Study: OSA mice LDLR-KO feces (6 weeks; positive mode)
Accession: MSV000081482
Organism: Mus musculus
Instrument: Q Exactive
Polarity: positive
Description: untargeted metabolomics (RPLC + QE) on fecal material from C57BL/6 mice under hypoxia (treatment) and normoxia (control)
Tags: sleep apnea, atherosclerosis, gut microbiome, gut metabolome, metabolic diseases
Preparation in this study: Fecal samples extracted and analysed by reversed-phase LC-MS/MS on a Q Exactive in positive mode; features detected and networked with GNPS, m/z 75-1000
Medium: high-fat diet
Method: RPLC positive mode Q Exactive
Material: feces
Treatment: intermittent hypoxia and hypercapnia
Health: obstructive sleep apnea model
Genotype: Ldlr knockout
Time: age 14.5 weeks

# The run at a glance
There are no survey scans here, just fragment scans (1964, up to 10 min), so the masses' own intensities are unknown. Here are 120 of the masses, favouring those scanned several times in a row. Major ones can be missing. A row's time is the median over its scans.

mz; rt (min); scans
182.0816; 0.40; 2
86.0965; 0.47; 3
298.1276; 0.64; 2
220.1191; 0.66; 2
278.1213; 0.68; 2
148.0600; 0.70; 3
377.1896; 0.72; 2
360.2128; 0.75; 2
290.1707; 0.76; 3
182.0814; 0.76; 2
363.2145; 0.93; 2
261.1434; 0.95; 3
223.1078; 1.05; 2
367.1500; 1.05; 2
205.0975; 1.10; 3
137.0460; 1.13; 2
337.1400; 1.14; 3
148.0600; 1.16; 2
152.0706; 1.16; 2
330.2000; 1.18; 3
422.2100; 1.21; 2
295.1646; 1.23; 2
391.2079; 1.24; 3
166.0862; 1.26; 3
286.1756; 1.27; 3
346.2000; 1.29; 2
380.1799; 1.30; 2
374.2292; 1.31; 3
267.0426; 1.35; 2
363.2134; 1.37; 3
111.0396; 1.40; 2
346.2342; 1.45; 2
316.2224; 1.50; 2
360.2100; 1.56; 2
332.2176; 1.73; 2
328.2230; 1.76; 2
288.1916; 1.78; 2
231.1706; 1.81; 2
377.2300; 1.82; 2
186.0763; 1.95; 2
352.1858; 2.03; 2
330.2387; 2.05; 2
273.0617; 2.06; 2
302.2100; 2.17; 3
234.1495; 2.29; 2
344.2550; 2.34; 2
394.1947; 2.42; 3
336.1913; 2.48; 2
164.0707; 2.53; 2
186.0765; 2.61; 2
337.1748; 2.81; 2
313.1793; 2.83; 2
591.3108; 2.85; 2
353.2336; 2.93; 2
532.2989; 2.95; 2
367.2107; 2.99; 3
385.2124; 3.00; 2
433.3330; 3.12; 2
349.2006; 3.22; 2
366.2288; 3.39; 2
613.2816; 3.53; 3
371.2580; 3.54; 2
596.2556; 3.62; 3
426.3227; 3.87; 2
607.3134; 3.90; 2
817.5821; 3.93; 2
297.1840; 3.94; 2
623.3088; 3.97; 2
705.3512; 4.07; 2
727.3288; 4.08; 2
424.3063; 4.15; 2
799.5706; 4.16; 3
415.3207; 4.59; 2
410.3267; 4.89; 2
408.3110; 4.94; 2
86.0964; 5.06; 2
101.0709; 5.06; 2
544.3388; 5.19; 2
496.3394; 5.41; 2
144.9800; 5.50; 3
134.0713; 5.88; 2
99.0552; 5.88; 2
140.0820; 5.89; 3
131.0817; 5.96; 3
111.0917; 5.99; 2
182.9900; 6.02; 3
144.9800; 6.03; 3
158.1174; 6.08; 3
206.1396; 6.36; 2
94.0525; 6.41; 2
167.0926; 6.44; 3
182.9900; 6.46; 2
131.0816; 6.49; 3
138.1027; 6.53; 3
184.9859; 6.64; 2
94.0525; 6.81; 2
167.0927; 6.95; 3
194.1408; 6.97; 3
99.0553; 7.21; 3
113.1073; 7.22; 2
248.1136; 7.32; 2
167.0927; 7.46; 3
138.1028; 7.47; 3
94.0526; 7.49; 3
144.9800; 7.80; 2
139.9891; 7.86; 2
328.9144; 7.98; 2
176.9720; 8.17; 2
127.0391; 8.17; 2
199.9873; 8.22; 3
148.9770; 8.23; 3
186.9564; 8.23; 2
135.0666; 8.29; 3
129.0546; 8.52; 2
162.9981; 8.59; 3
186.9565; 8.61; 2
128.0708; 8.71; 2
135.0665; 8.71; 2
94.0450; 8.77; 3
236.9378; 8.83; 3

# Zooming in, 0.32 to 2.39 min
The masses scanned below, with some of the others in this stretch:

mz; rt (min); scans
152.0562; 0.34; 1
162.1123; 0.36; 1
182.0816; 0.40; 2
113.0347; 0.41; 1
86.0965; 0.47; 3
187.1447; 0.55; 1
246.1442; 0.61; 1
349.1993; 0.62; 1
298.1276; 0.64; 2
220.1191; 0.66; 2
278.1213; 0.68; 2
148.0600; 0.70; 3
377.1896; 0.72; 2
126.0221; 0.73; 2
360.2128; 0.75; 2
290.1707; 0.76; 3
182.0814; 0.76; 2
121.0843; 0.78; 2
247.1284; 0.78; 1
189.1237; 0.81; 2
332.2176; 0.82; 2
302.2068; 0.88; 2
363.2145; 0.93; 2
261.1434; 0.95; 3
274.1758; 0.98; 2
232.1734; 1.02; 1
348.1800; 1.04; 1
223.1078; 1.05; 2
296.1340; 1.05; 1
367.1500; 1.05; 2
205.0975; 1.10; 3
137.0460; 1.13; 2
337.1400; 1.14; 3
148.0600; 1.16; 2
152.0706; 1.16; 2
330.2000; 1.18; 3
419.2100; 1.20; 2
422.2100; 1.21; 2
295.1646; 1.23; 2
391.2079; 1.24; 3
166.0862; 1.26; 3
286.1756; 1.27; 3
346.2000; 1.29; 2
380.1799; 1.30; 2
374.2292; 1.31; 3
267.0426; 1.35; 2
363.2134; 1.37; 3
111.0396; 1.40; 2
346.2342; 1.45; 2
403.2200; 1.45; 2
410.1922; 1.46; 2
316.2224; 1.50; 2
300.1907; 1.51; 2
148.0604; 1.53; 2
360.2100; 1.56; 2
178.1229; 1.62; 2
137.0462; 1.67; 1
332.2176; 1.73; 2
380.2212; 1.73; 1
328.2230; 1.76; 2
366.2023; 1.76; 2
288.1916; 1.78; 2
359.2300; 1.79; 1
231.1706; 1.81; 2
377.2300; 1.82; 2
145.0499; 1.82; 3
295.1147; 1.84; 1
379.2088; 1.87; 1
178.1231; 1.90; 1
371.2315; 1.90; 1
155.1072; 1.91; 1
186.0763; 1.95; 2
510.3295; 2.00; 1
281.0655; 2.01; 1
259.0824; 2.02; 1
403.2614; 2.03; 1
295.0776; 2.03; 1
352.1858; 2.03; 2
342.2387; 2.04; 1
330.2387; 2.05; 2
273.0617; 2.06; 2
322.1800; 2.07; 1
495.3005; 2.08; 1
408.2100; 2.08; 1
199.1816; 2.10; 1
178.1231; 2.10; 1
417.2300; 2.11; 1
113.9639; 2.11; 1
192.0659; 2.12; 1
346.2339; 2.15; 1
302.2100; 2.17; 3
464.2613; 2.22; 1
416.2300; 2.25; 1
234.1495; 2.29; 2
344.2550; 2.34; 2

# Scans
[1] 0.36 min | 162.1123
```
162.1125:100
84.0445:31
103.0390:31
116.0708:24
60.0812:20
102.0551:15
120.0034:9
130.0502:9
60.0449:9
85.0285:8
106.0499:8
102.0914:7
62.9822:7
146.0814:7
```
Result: Composition C7H16NO3+; not identified further. (p = 1.00).
Peak assignments:
- 162.1125: precursor
- 146.0814: C6H12NO3+ (CH4 lost)
- 116.0708: C5H10NO2+ (C2H6O lost)
- 106.0499: C3H8NO3+ (C4H8 lost)
- 103.0390: C4H7O3+ (C3H9N lost)
- 102.0914: C5H12NO+ (C2H4O2 lost)
- 102.0551: C4H8NO2+ (C3H8O lost)
- 85.0285: C4H5O2+
- 84.0445: C4H6NO+
- 60.0812: C3H10N+
- 60.0449: C2H6NO+

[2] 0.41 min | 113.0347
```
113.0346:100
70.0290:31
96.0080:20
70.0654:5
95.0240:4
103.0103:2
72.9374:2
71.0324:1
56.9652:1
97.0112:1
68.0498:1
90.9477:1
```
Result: Uracil, C4H4N2O2, [M+H]+, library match (level 2). SMILES O=c1cc[nH]c(=O)[nH]1. (Organoheterocyclic compounds / Diazines).
Peak assignments:
- 113.0346: precursor
- 96.0080: C4H2NO2+ (NH3 lost)
- 95.0240: C4H3N2O+ (H2O lost)
- 70.0290: C3H4NO+ (HNCO lost)

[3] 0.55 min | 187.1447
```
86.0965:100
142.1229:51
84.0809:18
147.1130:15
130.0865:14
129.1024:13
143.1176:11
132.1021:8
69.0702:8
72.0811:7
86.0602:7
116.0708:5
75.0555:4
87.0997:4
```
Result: Tentative composition C9H19N2O2+. (p = 0.78).
Peak assignments:
- 147.1130: C6H15N2O2+ (C3H4 lost)
- 143.1176: C7H15N2O+ (C2H4O lost)
- 142.1229: C8H16NO+ (CH3NO lost)
- 132.1021: C6H14NO2+ (C3H5N lost)
- 130.0865: C6H12NO2+ (C3H7N lost)
- 129.1024: C6H13N2O+ (C3H6O lost)
- 116.0708: C5H10NO2+ (C4H9N lost)
- 86.0965: C5H12N+
- 86.0602: C4H8NO+
- 84.0809: C5H10N+
- 72.0811: C4H10N+
- 69.0702: C5H9+

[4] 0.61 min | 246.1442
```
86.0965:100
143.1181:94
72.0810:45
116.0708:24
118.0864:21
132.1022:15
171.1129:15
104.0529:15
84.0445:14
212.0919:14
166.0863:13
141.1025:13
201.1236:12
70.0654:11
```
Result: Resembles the [M+H]+ spectrum of Gly-Ile (CCC(C)C(NC(=O)CN)C(=O)O, m/z 189.1234); the precursor differs by +C2H3NO. 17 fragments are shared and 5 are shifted. That gives C10H19N3O4 ([M+H]+). The link is tentative.
Peak assignments:
- 201.1236: C9H17N2O3+ (CH3NO lost)
- 171.1129: C8H15N2O2+ (C2H5NO2 lost)
- 143.1181: C7H15N2O+
- 141.1025: C7H13N2O+
- 132.1022: C6H14NO2+
- 118.0864: C5H12NO2+
- 116.0708: C5H10NO2+
- 86.0965: C5H12N+
- 84.0445: C4H6NO+
- 72.0810: C4H10N+
- 70.0654: C4H8N+

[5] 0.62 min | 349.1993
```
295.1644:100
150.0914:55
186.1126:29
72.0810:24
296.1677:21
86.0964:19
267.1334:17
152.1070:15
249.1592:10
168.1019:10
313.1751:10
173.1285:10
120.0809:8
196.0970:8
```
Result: Ion C15H29N2O7+, likely [M+H]+ of C15H28N2O7; structure open. (p = 0.93). Class: Carboxylic acids and derivatives.
Peak assignments:
- 313.1751: C15H25N2O5+ (2 H2O lost)
- 295.1644: C15H23N2O4+ (3 H2O lost)
- 267.1334: C13H19N2O4+
- 249.1592: C14H21N2O2+
- 186.1126: C9H16NO3+
- 173.1285: C8H17N2O2+
- 168.1019: C9H14NO2+
- 152.1070: C9H14NO+
- 150.0914: C9H12NO+
- 120.0809: C8H10N+
- 86.0964: C5H12N+
- 72.0810: C4H10N+

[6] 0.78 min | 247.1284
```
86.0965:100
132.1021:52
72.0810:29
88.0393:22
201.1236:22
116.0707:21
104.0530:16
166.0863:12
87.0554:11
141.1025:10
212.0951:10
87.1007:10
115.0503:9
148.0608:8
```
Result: [M+H]+, C10H18N2O5, CC(C)CC(NC(=O)C(N)CC(=O)O)C(=O)O, aspartylleucine [level 2] No standard was run, so an isomer is possible. (Organic acids and derivatives / Carboxylic acids and derivatives).
Peak assignments:
- 201.1236: C9H17N2O3+ (CH2O2 lost)
- 166.0863: C9H12NO2+
- 141.1025: C7H13N2O+
- 132.1021: C6H14NO2+
- 116.0707: C5H10NO2+
- 115.0503: C4H7N2O2+
- 88.0393: C3H6NO2+
- 87.0554: C3H7N2O+
- 86.0965: C5H12N+
- 72.0810: C4H10N+

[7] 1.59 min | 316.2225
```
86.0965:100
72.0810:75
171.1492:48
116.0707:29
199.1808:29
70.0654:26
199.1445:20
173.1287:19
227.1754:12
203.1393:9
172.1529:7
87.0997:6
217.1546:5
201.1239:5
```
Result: Ion C15H30N3O4+, likely [M+H]+ of C15H29N3O4; structure open. (p = 0.97).
Peak assignments:
- 227.1754: C12H23N2O2+ (C3H7NO2 lost)
- 217.1546: C10H21N2O3+ (C5H9NO lost)
- 203.1393: C9H19N2O3+
- 201.1239: C9H17N2O3+
- 199.1808: C11H23N2O+
- 199.1445: C10H19N2O2+
- 173.1287: C8H17N2O2+
- 171.1492: C9H19N2O+
- 116.0707: C5H10NO2+
- 86.0965: C5H12N+
- 72.0810: C4H10N+
- 70.0654: C4H8N+

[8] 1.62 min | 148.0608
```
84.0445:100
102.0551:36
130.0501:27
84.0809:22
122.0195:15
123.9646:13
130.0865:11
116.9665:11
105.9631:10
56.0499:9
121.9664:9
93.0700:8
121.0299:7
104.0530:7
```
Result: C5H9NO4, seen as [M+H]+; assigned to glutamic acid, NC(CCC(=O)O)C(=O)O. (p = 0.93).
Candidates for C5H9NO4 [M+H]+, with the chance of each:
- glutamic acid, NC(CCC(=O)O)C(=O)O: 0.93
- none of these: 0.07
Peak assignments:
- 130.0501: C5H8NO3+ (H2O lost)
- 102.0551: C4H8NO2+ (CH2O2 lost)
- 84.0445: C4H6NO+ (CH2O2 + H2O lost)
- 56.0499: C3H6N+ (C2H4O4 lost)

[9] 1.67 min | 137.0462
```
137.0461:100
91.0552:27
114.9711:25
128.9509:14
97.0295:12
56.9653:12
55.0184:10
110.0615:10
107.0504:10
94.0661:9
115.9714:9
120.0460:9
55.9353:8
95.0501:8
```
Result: Ion C5H5N4O+, likely [M+H]+ of C5H4N4O; structure open.

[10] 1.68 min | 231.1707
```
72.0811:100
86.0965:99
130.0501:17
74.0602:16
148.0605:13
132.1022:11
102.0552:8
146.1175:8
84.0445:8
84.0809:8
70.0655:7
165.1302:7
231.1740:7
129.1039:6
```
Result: Ion C11H23N2O3+, likely [M+H]+ of C11H22N2O3; structure open. (p = 0.95). Class: Carboxylic acids and derivatives.
Peak assignments:
- 146.1175: C7H16NO2+ (C4H7NO lost)
- 132.1022: C6H14NO2+ (C5H9NO lost)
- 130.0501: C5H8NO3+
- 102.0552: C4H8NO2+
- 86.0965: C5H12N+
- 84.0809: C5H10N+
- 84.0445: C4H6NO+
- 74.0602: C3H8NO+
- 72.0811: C4H10N+
- 70.0655: C4H8N+

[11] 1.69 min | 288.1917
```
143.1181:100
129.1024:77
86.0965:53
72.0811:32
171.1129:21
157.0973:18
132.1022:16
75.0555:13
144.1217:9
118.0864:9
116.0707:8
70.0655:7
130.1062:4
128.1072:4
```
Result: Ion C13H26N3O4+, likely [M+H]+ of C13H25N3O4; structure open. (p = 0.98).
Candidates for C13H25N3O4 [M+H]+, with the chance of each:
- Gly-Ile-Val, CCC(C)C(NC(=O)CN)C(=O)NC(C(=O)O)C(C)C: 0.23
- Gly-Leu-Val, CC(C)CC(NC(=O)CN)C(=O)NC(C(=O)O)C(C)C: 0.07
- none of these: 0.70
Peak assignments:
- 171.1129: C8H15N2O2+
- 157.0973: C7H13N2O2+
- 143.1181: C7H15N2O+
- 132.1022: C6H14NO2+
- 129.1024: C6H13N2O+
- 128.1072: C7H14NO+
- 118.0864: C5H12NO2+
- 116.0707: C5H10NO2+
- 86.0965: C5H12N+
- 75.0555: C2H7N2O+
- 72.0811: C4H10N+
- 70.0655: C4H8N+

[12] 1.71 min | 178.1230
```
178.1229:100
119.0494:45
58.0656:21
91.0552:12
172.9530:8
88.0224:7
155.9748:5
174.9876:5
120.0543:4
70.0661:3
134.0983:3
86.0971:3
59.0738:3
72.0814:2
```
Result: Composition C11H16NO+; not identified further. (p = 0.99). Class: Benzene and substituted derivatives.
Candidates for C11H16NO [M]+, with the chance of each:
- (2-formylphenyl)methyl-trimethylazanium, C[N+](C)(C)Cc1ccccc1C=O: 0.28
- (3-formylphenyl)methyl-trimethylazanium, C[N+](C)(C)Cc1cccc(C=O)c1: 0.22
- trimethyl(phenacyl)azanium, C[N+](C)(C)CC(=O)c1ccccc1: 0.10
- none of these: 0.40
Peak assignments:
- 178.1229: precursor
- 119.0494: C8H7O+ (C3H9N lost)
- 91.0552: C7H7+ (C4H9NO lost)
- 86.0971: C5H12N+ (C6H4O lost)
- 72.0814: C4H10N+
- 70.0661: C4H8N+
- 58.0656: C3H8N+

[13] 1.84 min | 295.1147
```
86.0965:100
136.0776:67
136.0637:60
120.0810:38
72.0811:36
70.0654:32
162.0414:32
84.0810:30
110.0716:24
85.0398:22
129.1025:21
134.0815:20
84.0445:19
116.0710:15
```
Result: Tentative composition C11H15N6O4+. (p = 0.54).
Peak assignments:
- 162.0414: C6H4N5O+
- 134.0815: C5H12NO3+
- 120.0810: C8H10N+
- 116.0710: C5H10NO2+
- 110.0716: C5H8N3+
- 86.0965: C5H12N+
- 85.0398: C3H5N2O+
- 84.0810: C5H10N+
- 84.0445: C4H6NO+
- 72.0811: C4H10N+
- 70.0654: C4H8N+

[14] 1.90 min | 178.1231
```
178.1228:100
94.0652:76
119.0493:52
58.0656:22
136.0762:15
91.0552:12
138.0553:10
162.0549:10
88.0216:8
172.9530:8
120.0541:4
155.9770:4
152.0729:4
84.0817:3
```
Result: Ion C11H16NO+, likely [M+H]+ of C11H15NO; structure open. (p = 0.95).
Candidates for C11H15NO [M+H]+, with the chance of each:
- N-(4-propan-2-ylphenyl)acetamide, CC(=O)Nc1ccc(C(C)C)cc1: 0.10
- 3-methyl-N-phenylbutanamide, CC(C)CC(=O)Nc1ccccc1: 0.07
- 4-methyl-N-propan-2-ylbenzamide, Cc1ccc(C(=O)NC(C)C)cc1: 0.04
- none of these: 0.79
Peak assignments:
- 178.1228: precursor
- 136.0762: C8H10NO+ (C3H6 lost)
- 119.0493: C8H7O+ (C3H9N lost)
- 94.0652: C6H8N+ (C5H8O lost)
- 91.0552: C7H7+ (C4H9NO lost)
- 84.0817: C5H10N+ (C6H6O lost)
- 58.0656: C3H8N+

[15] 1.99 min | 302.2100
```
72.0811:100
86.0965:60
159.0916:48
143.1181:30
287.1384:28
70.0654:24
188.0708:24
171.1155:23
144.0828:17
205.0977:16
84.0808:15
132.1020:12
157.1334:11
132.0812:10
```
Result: Ion C14H28N3O4+, likely [M+H]+ of C14H27N3O4; structure open. (p = 1.00).
Peak assignments:
- 159.0916: C10H11N2+
- 157.1334: C8H17N2O+
- 143.1181: C7H15N2O+
- 132.1020: C6H14NO2+
- 132.0812: C9H10N+
- 86.0965: C5H12N+
- 84.0808: C5H10N+
- 72.0811: C4H10N+
- 70.0654: C4H8N+

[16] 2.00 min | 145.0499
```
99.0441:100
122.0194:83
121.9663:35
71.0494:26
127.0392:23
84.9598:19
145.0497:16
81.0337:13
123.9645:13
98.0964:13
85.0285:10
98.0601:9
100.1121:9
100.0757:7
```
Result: Composition C6H9O4+; not identified further. (p = 0.98).
Peak assignments:
- 145.0497: precursor
- 127.0392: C6H7O3+ (H2O lost)
- 99.0441: C5H7O2+ (CH2O2 lost)
- 85.0285: C4H5O2+ (C2H4O2 lost)
- 81.0337: C5H5O+ (CH2O2 + H2O lost)
- 71.0494: C4H7O+ (C2H2O3 lost)

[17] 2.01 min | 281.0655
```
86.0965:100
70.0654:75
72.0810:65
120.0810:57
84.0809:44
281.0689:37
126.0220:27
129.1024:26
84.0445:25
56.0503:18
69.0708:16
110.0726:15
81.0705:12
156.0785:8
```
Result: Tentative composition C12H10N4NaO3+. Another ion of the same compound would help confirm this.

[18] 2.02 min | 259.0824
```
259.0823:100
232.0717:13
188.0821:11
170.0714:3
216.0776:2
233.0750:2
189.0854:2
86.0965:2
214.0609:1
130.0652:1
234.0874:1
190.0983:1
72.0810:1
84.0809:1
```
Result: Ion C12H11N4O3+, likely [M+H]+ of C12H10N4O3; structure open. (p = 0.85).
Candidates for C12H10N4O3 [M+H]+, with the chance of each:
- 11-hydroxylumichrome, Cc1cc2nc3[nH]c(=O)[nH]c(=O)c3nc2cc1CO: 0.17
- 8-methoxy-7-methyl-1H-benzo[g]pteridine-2,4-dione, COc1cc2nc3[nH]c(=O)[nH]c(=O)c3nc2cc1C: 0.04
- 8-(hydroxymethyl)-7-methyl-1H-benzo[g]pteridine-2,4-dione, Cc1cc2nc3c(=O)[nH]c(=O)nc-3[nH]c2cc1CO (in silico): 0.03
- none of these: 0.76
Peak assignments:
- 259.0823: precursor
- 232.0717: C11H10N3O3+ (HCN lost)
- 216.0776: C11H10N3O2+ (HNCO lost)
- 214.0609: C11H8N3O2+ (CH3NO lost)
- 188.0821: C10H10N3O+ (C2HNO2 lost)
- 170.0714: C10H8N3+ (C2H3NO3 lost)
- 130.0652: C9H8N+

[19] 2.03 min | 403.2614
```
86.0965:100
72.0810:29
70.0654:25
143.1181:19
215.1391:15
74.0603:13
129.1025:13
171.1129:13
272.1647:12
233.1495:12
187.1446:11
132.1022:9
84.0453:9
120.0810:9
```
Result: Fragments with one fitting formula: 120.0810 C8H10N+, 86.0965 C5H12N+, 84.0453 C4H6NO+, 74.0603 C3H8NO+, 72.0810 C4H10N+, 70.0654 C4H8N+. Ranked ion formulas (unconfirmed): C23H35N2O4+, score 0.09. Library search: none.

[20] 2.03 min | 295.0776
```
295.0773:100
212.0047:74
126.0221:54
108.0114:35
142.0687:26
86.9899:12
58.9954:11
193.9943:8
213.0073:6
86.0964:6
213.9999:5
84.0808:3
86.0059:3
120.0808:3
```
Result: Ion C10H19N2O4S2+, likely [M+H]+ of C10H18N2O4S2; structure open. (p = 0.81). Class: Carboxylic acids and derivatives.
Candidates for C10H18N2O4S2 [M+H]+, with the chance of each:
- CCC(C)C1=NC(C(=O)NCCS(=O)(=O)O)CS1: 0.48
- none of these: 0.52
Peak assignments:
- 295.0773: precursor
- 213.9999: C8H8NO2S2+
- 212.0047: C5H10NO4S2+ (C5H9N lost)
- 193.9943: C5H8NO3S2+
- 142.0687: C7H12NS+
- 126.0221: C2H8NO3S+
- 108.0114: C2H6NO2S+
- 86.9899: C3H3OS+
- 86.0964: C5H12N+
- 86.0059: C3H4NS+
- 84.0808: C5H10N+
- 58.9954: C2H3S+

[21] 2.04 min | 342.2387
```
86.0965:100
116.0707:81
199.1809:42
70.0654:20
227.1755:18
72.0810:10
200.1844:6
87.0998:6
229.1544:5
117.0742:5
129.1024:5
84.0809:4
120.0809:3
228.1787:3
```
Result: Tentatively Ile-Ile-Pro, CCC(C)C(N)C(=O)NC(C(=O)N1CCCC1C(=O)O)C(C)CC or a related isomer (C17H31N3O4, [M+H]+). (p = 0.52). Class: Carboxylic acids and derivatives.
Candidates for C17H31N3O4 [M+H]+, with the chance of each:
- Ile-Ile-Pro, CCC(C)C(N)C(=O)NC(C(=O)N1CCCC1C(=O)O)C(C)CC: 0.25
- Ile-Leu-Pro, CCC(C)C(N)C(=O)NC(CC(C)C)C(=O)N1CCCC1C(=O)O: 0.08
- Leu-Ile-Pro, CCC(C)C(NC(=O)C(N)CC(C)C)C(=O)N1CCCC1C(=O)O: 0.05
- Leu-Leu-Pro, CC(C)CC(N)C(=O)NC(CC(C)C)C(=O)N1CCCC1C(=O)O: 0.05
- none of these: 0.57
Peak assignments:
- 229.1544: C11H21N2O3+
- 227.1755: C12H23N2O2+
- 199.1809: C11H23N2O+
- 129.1024: C6H13N2O+
- 116.0707: C5H10NO2+
- 86.0965: C5H12N+
- 72.0810: C4H10N+
- 70.0654: C4H8N+

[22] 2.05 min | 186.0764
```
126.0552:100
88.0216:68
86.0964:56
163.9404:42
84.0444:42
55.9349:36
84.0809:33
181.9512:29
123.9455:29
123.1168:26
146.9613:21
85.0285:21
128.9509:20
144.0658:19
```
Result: Composition C8H12NO4+; not identified further. (p = 0.95).
Peak assignments:
- 144.0658: C6H10NO3+ (C2H2O lost)
- 126.0552: C6H8NO2+ (C2H4O2 lost)
- 86.0964: C5H12N+ (C3O4 lost)
- 85.0285: C4H5O2+
- 84.0809: C5H10N+
- 84.0444: C4H6NO+

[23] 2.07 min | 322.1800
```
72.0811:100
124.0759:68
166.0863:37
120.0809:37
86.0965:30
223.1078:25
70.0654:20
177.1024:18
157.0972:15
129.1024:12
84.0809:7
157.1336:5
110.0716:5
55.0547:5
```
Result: Fragments with one fitting formula: 120.0809 C8H10N+, 86.0965 C5H12N+, 84.0809 C5H10N+, 72.0811 C4H10N+, 70.0654 C4H8N+. No formula scored well. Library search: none.

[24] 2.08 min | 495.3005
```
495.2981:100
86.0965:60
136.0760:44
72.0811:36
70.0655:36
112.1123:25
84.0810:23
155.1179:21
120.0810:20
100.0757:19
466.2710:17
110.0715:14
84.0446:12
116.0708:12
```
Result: Ion C28H39N4O4+, likely [M+H]+ of C28H38N4O4; structure open. (p = 0.78).
Candidates for C28H38N4O4 [M+H]+, with the chance of each:
- O=C1CC2NCCCNCCCCN(CCCN1)C(=O)CCc1ccc(O)c(c1)Oc1ccc2cc1 (in silico): 0.17
- none of these: 0.83
Peak assignments:
- 495.2981: precursor
- 466.2710: C27H36N3O4+ (CH3N lost)
- 155.1179: C8H15N2O+
- 136.0760: C8H10NO+
- 120.0810: C8H10N+
- 116.0708: C5H10NO2+
- 112.1123: C7H14N+
- 110.0715: C5H8N3+
- 100.0757: C5H10NO+
- 86.0965: C5H12N+
- 84.0810: C5H10N+
- 84.0446: C4H6NO+
- 72.0811: C4H10N+
- 70.0655: C4H8N+

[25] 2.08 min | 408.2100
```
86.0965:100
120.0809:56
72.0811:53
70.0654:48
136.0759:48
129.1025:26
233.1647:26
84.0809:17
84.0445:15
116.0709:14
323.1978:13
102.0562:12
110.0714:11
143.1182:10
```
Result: Ion C20H30N3O6+, likely [M+H]+ of C20H29N3O6; structure open. (p = 0.98). Class: Polypeptides.
Candidates for C20H29N3O6 [M+H]+, with the chance of each:
- Ile-Phe-Glu, CCC(C)C(N)C(=O)NC(Cc1ccccc1)C(=O)NC(CCC(=O)O)C(=O)O: 0.17
- Leu-Phe-Glu, CC(C)CC(N)C(=O)NC(Cc1ccccc1)C(=O)NC(CCC(=O)O)C(=O)O: 0.12
- none of these: 0.71
Peak assignments:
- 323.1978: C17H27N2O4+ (C3H3NO2 lost)
- 233.1647: C14H21N2O+
- 143.1182: C7H15N2O+
- 136.0759: C8H10NO+
- 129.1025: C6H13N2O+
- 120.0809: C8H10N+
- 116.0709: C5H10NO2+
- 110.0714: C5H8N3+
- 102.0562: C4H8NO2+
- 86.0965: C5H12N+
- 84.0809: C5H10N+
- 84.0445: C4H6NO+
- 72.0811: C4H10N+
- 70.0654: C4H8N+

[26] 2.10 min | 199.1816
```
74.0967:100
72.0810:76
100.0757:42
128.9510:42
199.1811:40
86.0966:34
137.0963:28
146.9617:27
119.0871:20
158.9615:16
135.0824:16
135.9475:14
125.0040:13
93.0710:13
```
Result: Ion C11H23N2O+, likely [M+H]+ of C11H22N2O; structure open. A better scan would help confirm this. (p = 0.71).
Candidates for C11H22N2O [M+H]+, with the chance of each:
- 3-cyclohexyl-1,1-diethylurea, CCN(CC)C(=O)NC1CCCCC1: 0.20
- none of these: 0.80
Peak assignments:
- 199.1811: precursor
- 100.0757: C5H10NO+ (C6H13N lost)
- 93.0710: C7H9+
- 86.0966: C5H12N+
- 74.0967: C4H12N+
- 72.0810: C4H10N+

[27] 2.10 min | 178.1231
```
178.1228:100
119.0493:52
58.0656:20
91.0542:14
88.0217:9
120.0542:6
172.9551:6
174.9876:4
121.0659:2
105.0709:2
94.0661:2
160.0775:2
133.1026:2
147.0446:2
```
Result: Composition C11H16NO+; not identified further. (p = 1.00).
Candidates for C11H16NO [M]+, with the chance of each:
- (3-formylphenyl)methyl-trimethylazanium, C[N+](C)(C)Cc1cccc(C=O)c1: 0.23
- (2-formylphenyl)methyl-trimethylazanium, C[N+](C)(C)Cc1ccccc1C=O: 0.23
- trimethyl(phenacyl)azanium, C[N+](C)(C)CC(=O)c1ccccc1: 0.16
- (4-formylphenyl)methyl-trimethylazanium, C[N+](C)(C)Cc1ccc(C=O)cc1: 0.04
- none of these: 0.34
Peak assignments:
- 178.1228: precursor
- 121.0659: C8H9O+ (C3H7N lost)
- 119.0493: C8H7O+ (C3H9N lost)
- 91.0542: C7H7+ (C4H9NO lost)
- 58.0656: C3H8N+

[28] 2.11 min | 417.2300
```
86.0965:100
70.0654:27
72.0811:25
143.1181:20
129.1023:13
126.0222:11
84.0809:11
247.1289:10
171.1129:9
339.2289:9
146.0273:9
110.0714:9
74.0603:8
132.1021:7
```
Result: Fragments with one fitting formula: 86.0965 C5H12N+, 84.0809 C5H10N+, 74.0603 C3H8NO+, 72.0811 C4H10N+, 70.0654 C4H8N+. No formula scored well. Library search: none.

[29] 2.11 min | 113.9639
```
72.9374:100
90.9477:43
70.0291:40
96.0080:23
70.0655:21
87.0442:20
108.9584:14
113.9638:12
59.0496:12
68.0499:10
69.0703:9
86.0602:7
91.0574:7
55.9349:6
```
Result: Probably not a sample metabolite as such: iron adduct ion, FeC2H4NO+. (p = 0.97)

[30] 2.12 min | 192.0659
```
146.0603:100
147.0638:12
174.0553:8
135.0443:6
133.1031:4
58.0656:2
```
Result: Likely (2-oxo-2,3-dihydro-1H-indol-3-yl)acetic acid, O=C(O)CC1C(O)=Nc2ccccc21 (C10H9NO3, [M+H]+). (p = 0.77). Class: Indoles and derivatives.
Candidates for C10H9NO3 [M+H]+, with the chance of each:
- (2-oxo-2,3-dihydro-1H-indol-3-yl)acetic acid, O=C(O)CC1C(O)=Nc2ccccc21: 0.77
- 4-hydroxy-1,2-dihydroquinoline-2-carboxylic acid, O=C(O)C1C=C(O)c2ccccc2N1: 0.03
- none of these: 0.20
Peak assignments:
- 174.0553: C10H8NO2+ (H2O lost)
- 146.0603: C9H8NO+ (CH2O2 lost)
- 135.0443: C8H7O2+ (C2H3NO lost)

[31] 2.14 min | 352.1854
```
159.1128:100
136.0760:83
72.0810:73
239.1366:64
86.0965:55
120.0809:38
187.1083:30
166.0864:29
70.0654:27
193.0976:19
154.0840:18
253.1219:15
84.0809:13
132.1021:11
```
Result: Tentatively Val-Ser-Phe, CC(C)C(N)C(=O)NC(CO)C(=O)NC(Cc1ccccc1)C(=O)O or a related isomer (C17H25N3O5, [M+H]+). (p = 0.69). Class: Polypeptides.
Peak assignments:
- 193.0976: C10H13N2O2+
- 187.1083: C8H15N2O3+
- 166.0864: C9H12NO2+
- 159.1128: C7H15N2O2+
- 136.0760: C8H10NO+
- 132.1021: C6H14NO2+
- 120.0809: C8H10N+
- 86.0965: C5H12N+
- 84.0809: C5H10N+
- 72.0810: C4H10N+
- 70.0654: C4H8N+

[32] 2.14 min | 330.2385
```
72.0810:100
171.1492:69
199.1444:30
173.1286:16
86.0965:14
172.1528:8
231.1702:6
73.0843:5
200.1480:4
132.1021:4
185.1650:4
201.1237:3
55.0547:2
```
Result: Ion C16H32N3O4+, likely [M+H]+ of C16H31N3O4; structure open. (p = 0.98).
Candidates for C16H31N3O4 [M+H]+, with the chance of each:
- Val-Val-Leu, CC(C)CC(NC(=O)C(NC(=O)C(N)C(C)C)C(C)C)C(=O)O: 0.29
- Val-Val-Ile, CCC(C)C(NC(=O)C(NC(=O)C(N)C(C)C)C(C)C)C(=O)O: 0.18
- none of these: 0.53
Peak assignments:
- 231.1702: C11H23N2O3+ (C5H9NO lost)
- 199.1444: C10H19N2O2+
- 173.1286: C8H17N2O2+
- 171.1492: C9H19N2O+
- 132.1021: C6H14NO2+
- 86.0965: C5H12N+
- 72.0810: C4H10N+

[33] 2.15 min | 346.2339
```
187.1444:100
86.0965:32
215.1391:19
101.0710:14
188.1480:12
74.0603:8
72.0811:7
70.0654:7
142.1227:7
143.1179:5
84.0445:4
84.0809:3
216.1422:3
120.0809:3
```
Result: Ion C16H32N3O5+, likely [M+H]+ of C16H31N3O5; structure open. (p = 0.97). Class: Polypeptides.
Candidates for C16H31N3O5 [M+H]+, with the chance of each:
- Thr-Ile-Ile, CCC(C)C(NC(=O)C(NC(=O)C(N)C(C)O)C(C)CC)C(=O)O: 0.13
- Thr-Ile-Leu, CCC(C)C(NC(=O)C(N)C(C)O)C(=O)NC(CC(C)C)C(=O)O: 0.07
- Thr-Leu-Ile, CCC(C)C(NC(=O)C(CC(C)C)NC(=O)C(N)C(C)O)C(=O)O: 0.05
- none of these: 0.75
Peak assignments:
- 215.1391: C10H19N2O3+
- 187.1444: C9H19N2O2+
- 143.1179: C7H15N2O+
- 142.1227: C8H16NO+
- 101.0710: C4H9N2O+
- 86.0965: C5H12N+
- 84.0445: C4H6NO+
- 74.0603: C3H8NO+
- 72.0811: C4H10N+
- 70.0654: C4H8N+

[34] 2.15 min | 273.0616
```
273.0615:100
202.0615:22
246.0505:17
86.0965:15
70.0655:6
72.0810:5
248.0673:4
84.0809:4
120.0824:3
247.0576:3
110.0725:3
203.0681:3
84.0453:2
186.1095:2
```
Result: Ion C12H9N4O4+, likely [M+H]+ of C12H8N4O4; structure open. (p = 0.86). Class: Pteridines and derivatives.
Candidates for C12H8N4O4 [M+H]+, with the chance of each:
- 5-methyl-[1,3]benzodioxolo[5,6-g]pteridine-7,9-dione, Cn1c2nc(=O)[nH]c(=O)c-2nc2cc3c(cc21)OCO3: 0.10
- 7-methyl-2,4-dioxo-1H-benzo[g]pteridine-8-carboxylic acid, Cc1cc2nc3c(=O)[nH]c(=O)[nH]c3nc2cc1C(=O)O: 0.08
- 8-methyl-2,4-dioxo-1H-benzo[g]pteridine-7-carboxylic acid, Cc1cc2nc3[nH]c(=O)[nH]c(=O)c3nc2cc1C(=O)O: 0.07
- none of these: 0.75
Peak assignments:
- 273.0615: precursor
- 246.0505: C11H8N3O4+ (HCN lost)
- 202.0615: C10H8N3O2+ (C2HNO2 lost)

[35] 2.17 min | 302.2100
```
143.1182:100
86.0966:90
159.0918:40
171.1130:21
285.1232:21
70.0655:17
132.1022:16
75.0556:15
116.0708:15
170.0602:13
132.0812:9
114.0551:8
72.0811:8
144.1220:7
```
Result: Ion C14H28N3O4+, likely [M+H]+ of C14H27N3O4; structure open. (p = 0.94).
Candidates for C14H27N3O4 [M+H]+, with the chance of each:
- Gly-Ile-Ile, CCC(C)C(NC(=O)C(NC(=O)CN)C(C)CC)C(=O)O: 0.17
- Gly-Leu-Ile, CCC(C)C(NC(=O)C(CC(C)C)NC(=O)CN)C(=O)O: 0.05
- Gly-Ile-Leu, CCC(C)C(NC(=O)CN)C(=O)NC(CC(C)C)C(=O)O: 0.04
- none of these: 0.74
Peak assignments:
- 171.1130: C8H15N2O2+
- 159.0918: C10H11N2+
- 143.1182: C7H15N2O+
- 132.1022: C6H14NO2+
- 132.0812: C9H10N+
- 116.0708: C5H10NO2+
- 114.0551: C5H8NO2+
- 86.0966: C5H12N+
- 75.0556: C2H7N2O+
- 72.0811: C4H10N+
- 70.0655: C4H8N+

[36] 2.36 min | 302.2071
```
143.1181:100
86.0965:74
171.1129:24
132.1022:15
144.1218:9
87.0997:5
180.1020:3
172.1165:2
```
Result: Ion C14H28N3O4+, likely [M+H]+ of C14H27N3O4; structure open. (p = 0.99).
Candidates for C14H27N3O4 [M+H]+, with the chance of each:
- Gly-Ile-Ile, CCC(C)C(NC(=O)C(NC(=O)CN)C(C)CC)C(=O)O: 0.17
- Gly-Leu-Ile, CCC(C)C(NC(=O)C(CC(C)C)NC(=O)CN)C(=O)O: 0.05
- Gly-Ile-Leu, CCC(C)C(NC(=O)CN)C(=O)NC(CC(C)C)C(=O)O: 0.04
- none of these: 0.74
Peak assignments:
- 171.1129: C8H15N2O2+
- 143.1181: C7H15N2O+
- 132.1022: C6H14NO2+
- 86.0965: C5H12N+

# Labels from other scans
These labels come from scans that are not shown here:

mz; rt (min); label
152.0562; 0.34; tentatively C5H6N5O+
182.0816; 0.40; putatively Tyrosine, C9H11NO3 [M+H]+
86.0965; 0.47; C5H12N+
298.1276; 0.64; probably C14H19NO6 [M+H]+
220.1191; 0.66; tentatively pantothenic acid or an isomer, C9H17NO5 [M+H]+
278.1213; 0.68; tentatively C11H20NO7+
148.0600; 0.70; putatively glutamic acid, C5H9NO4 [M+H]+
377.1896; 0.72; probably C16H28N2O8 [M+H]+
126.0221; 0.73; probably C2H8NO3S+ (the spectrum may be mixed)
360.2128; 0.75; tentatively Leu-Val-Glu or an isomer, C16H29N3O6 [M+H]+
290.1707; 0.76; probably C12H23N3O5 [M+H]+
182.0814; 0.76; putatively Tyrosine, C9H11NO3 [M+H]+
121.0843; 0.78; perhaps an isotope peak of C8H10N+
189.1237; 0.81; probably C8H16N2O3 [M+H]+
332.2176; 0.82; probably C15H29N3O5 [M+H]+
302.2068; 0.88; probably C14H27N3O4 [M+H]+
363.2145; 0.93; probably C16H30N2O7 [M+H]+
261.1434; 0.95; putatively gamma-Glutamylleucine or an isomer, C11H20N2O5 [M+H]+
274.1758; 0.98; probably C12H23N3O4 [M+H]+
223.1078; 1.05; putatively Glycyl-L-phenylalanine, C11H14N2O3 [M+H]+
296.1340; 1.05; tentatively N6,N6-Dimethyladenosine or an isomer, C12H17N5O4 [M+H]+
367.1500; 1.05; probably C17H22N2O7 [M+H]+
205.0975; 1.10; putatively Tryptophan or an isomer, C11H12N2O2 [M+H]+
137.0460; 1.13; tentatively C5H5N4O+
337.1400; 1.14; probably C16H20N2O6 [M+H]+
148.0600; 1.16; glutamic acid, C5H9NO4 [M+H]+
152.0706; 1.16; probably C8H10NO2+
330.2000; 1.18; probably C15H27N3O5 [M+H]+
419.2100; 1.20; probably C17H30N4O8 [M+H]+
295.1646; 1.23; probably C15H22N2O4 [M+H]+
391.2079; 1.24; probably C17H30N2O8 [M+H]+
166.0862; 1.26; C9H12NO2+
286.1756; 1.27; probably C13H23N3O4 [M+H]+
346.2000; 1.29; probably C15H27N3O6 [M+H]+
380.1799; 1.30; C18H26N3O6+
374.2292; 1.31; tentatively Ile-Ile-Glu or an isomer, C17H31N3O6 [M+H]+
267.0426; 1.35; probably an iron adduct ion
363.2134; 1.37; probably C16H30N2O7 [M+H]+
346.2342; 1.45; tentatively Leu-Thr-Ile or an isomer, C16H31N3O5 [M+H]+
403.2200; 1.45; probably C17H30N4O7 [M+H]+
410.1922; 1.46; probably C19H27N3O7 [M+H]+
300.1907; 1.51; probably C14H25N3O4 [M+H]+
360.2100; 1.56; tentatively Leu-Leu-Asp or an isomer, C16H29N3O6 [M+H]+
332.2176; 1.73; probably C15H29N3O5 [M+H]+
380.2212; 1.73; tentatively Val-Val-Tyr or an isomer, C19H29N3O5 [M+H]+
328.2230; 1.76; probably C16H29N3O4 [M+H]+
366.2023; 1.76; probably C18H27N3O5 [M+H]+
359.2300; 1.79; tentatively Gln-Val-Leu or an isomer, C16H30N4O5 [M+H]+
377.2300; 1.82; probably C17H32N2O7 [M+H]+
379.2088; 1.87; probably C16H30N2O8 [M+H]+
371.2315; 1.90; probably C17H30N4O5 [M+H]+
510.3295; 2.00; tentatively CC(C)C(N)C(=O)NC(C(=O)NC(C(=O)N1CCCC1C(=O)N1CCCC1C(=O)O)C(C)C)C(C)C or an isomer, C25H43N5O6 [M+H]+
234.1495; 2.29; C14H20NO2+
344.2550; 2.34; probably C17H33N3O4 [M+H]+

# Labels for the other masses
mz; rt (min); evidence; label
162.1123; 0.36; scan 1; C7H16NO3+
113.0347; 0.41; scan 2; putatively Uracil, C4H4N2O2 [M+H]+
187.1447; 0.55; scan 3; tentatively C9H19N2O2+
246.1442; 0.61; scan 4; probably C10H19N3O4 [M+H]+
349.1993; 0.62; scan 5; probably C15H28N2O7 [M+H]+
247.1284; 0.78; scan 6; putatively aspartylleucine or an isomer, C10H18N2O5 [M+H]+
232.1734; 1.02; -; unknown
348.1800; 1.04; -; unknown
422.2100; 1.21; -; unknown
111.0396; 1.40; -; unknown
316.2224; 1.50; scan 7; probably C15H29N3O4 [M+H]+
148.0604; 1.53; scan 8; glutamic acid, C5H9NO4 [M+H]+
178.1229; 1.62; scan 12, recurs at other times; C11H16NO+ (perhaps background, or a peak's tail)
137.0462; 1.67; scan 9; probably C5H4N4O [M+H]+
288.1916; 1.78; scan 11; probably C13H25N3O4 [M+H]+
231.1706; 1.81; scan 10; probably C11H22N2O3 [M+H]+
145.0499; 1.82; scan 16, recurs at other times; C6H9O4+ (perhaps background, or a peak's tail)
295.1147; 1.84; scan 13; tentatively C11H15N6O4+
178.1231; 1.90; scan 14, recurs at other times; probably C11H15NO [M+H]+ (perhaps background, or a peak's tail)
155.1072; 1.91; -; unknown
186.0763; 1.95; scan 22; C8H12NO4+
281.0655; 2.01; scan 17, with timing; probably [M+Na]+ of the molecule that gives 259.0824 (C12H10N4O3)
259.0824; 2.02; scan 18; probably C12H10N4O3 [M+H]+
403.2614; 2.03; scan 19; unknown
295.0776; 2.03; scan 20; probably C10H18N2O4S2 [M+H]+
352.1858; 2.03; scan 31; tentatively Val-Ser-Phe or an isomer, C17H25N3O5 [M+H]+
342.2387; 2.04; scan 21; tentatively Ile-Ile-Pro or an isomer, C17H31N3O4 [M+H]+
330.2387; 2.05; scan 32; probably C16H31N3O4 [M+H]+
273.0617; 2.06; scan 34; probably C12H8N4O4 [M+H]+
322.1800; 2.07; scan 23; unknown
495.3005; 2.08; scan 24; probably C28H38N4O4 [M+H]+
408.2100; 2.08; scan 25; probably C20H29N3O6 [M+H]+
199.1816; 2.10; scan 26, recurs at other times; probably C11H22N2O [M+H]+ (perhaps background, or a peak's tail)
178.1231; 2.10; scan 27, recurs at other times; C11H16NO+ (perhaps background, or a peak's tail)
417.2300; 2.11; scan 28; unknown
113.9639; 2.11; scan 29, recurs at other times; probably an iron adduct ion (perhaps background, or a peak's tail)
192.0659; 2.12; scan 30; likely (2-oxo-2,3-dihydro-1H-indol-3-yl)acetic acid, C10H9NO3 [M+H]+
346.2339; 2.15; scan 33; probably C16H31N3O5 [M+H]+
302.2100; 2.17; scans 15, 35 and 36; probably C14H27N3O4 [M+H]+
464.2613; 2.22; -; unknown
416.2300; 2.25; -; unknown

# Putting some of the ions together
- At 2.02 min, 2 masses probably come from one molecule, C12H10N4O3: 259.0824 [M+H]+ and 281.0655 [M+Na]+.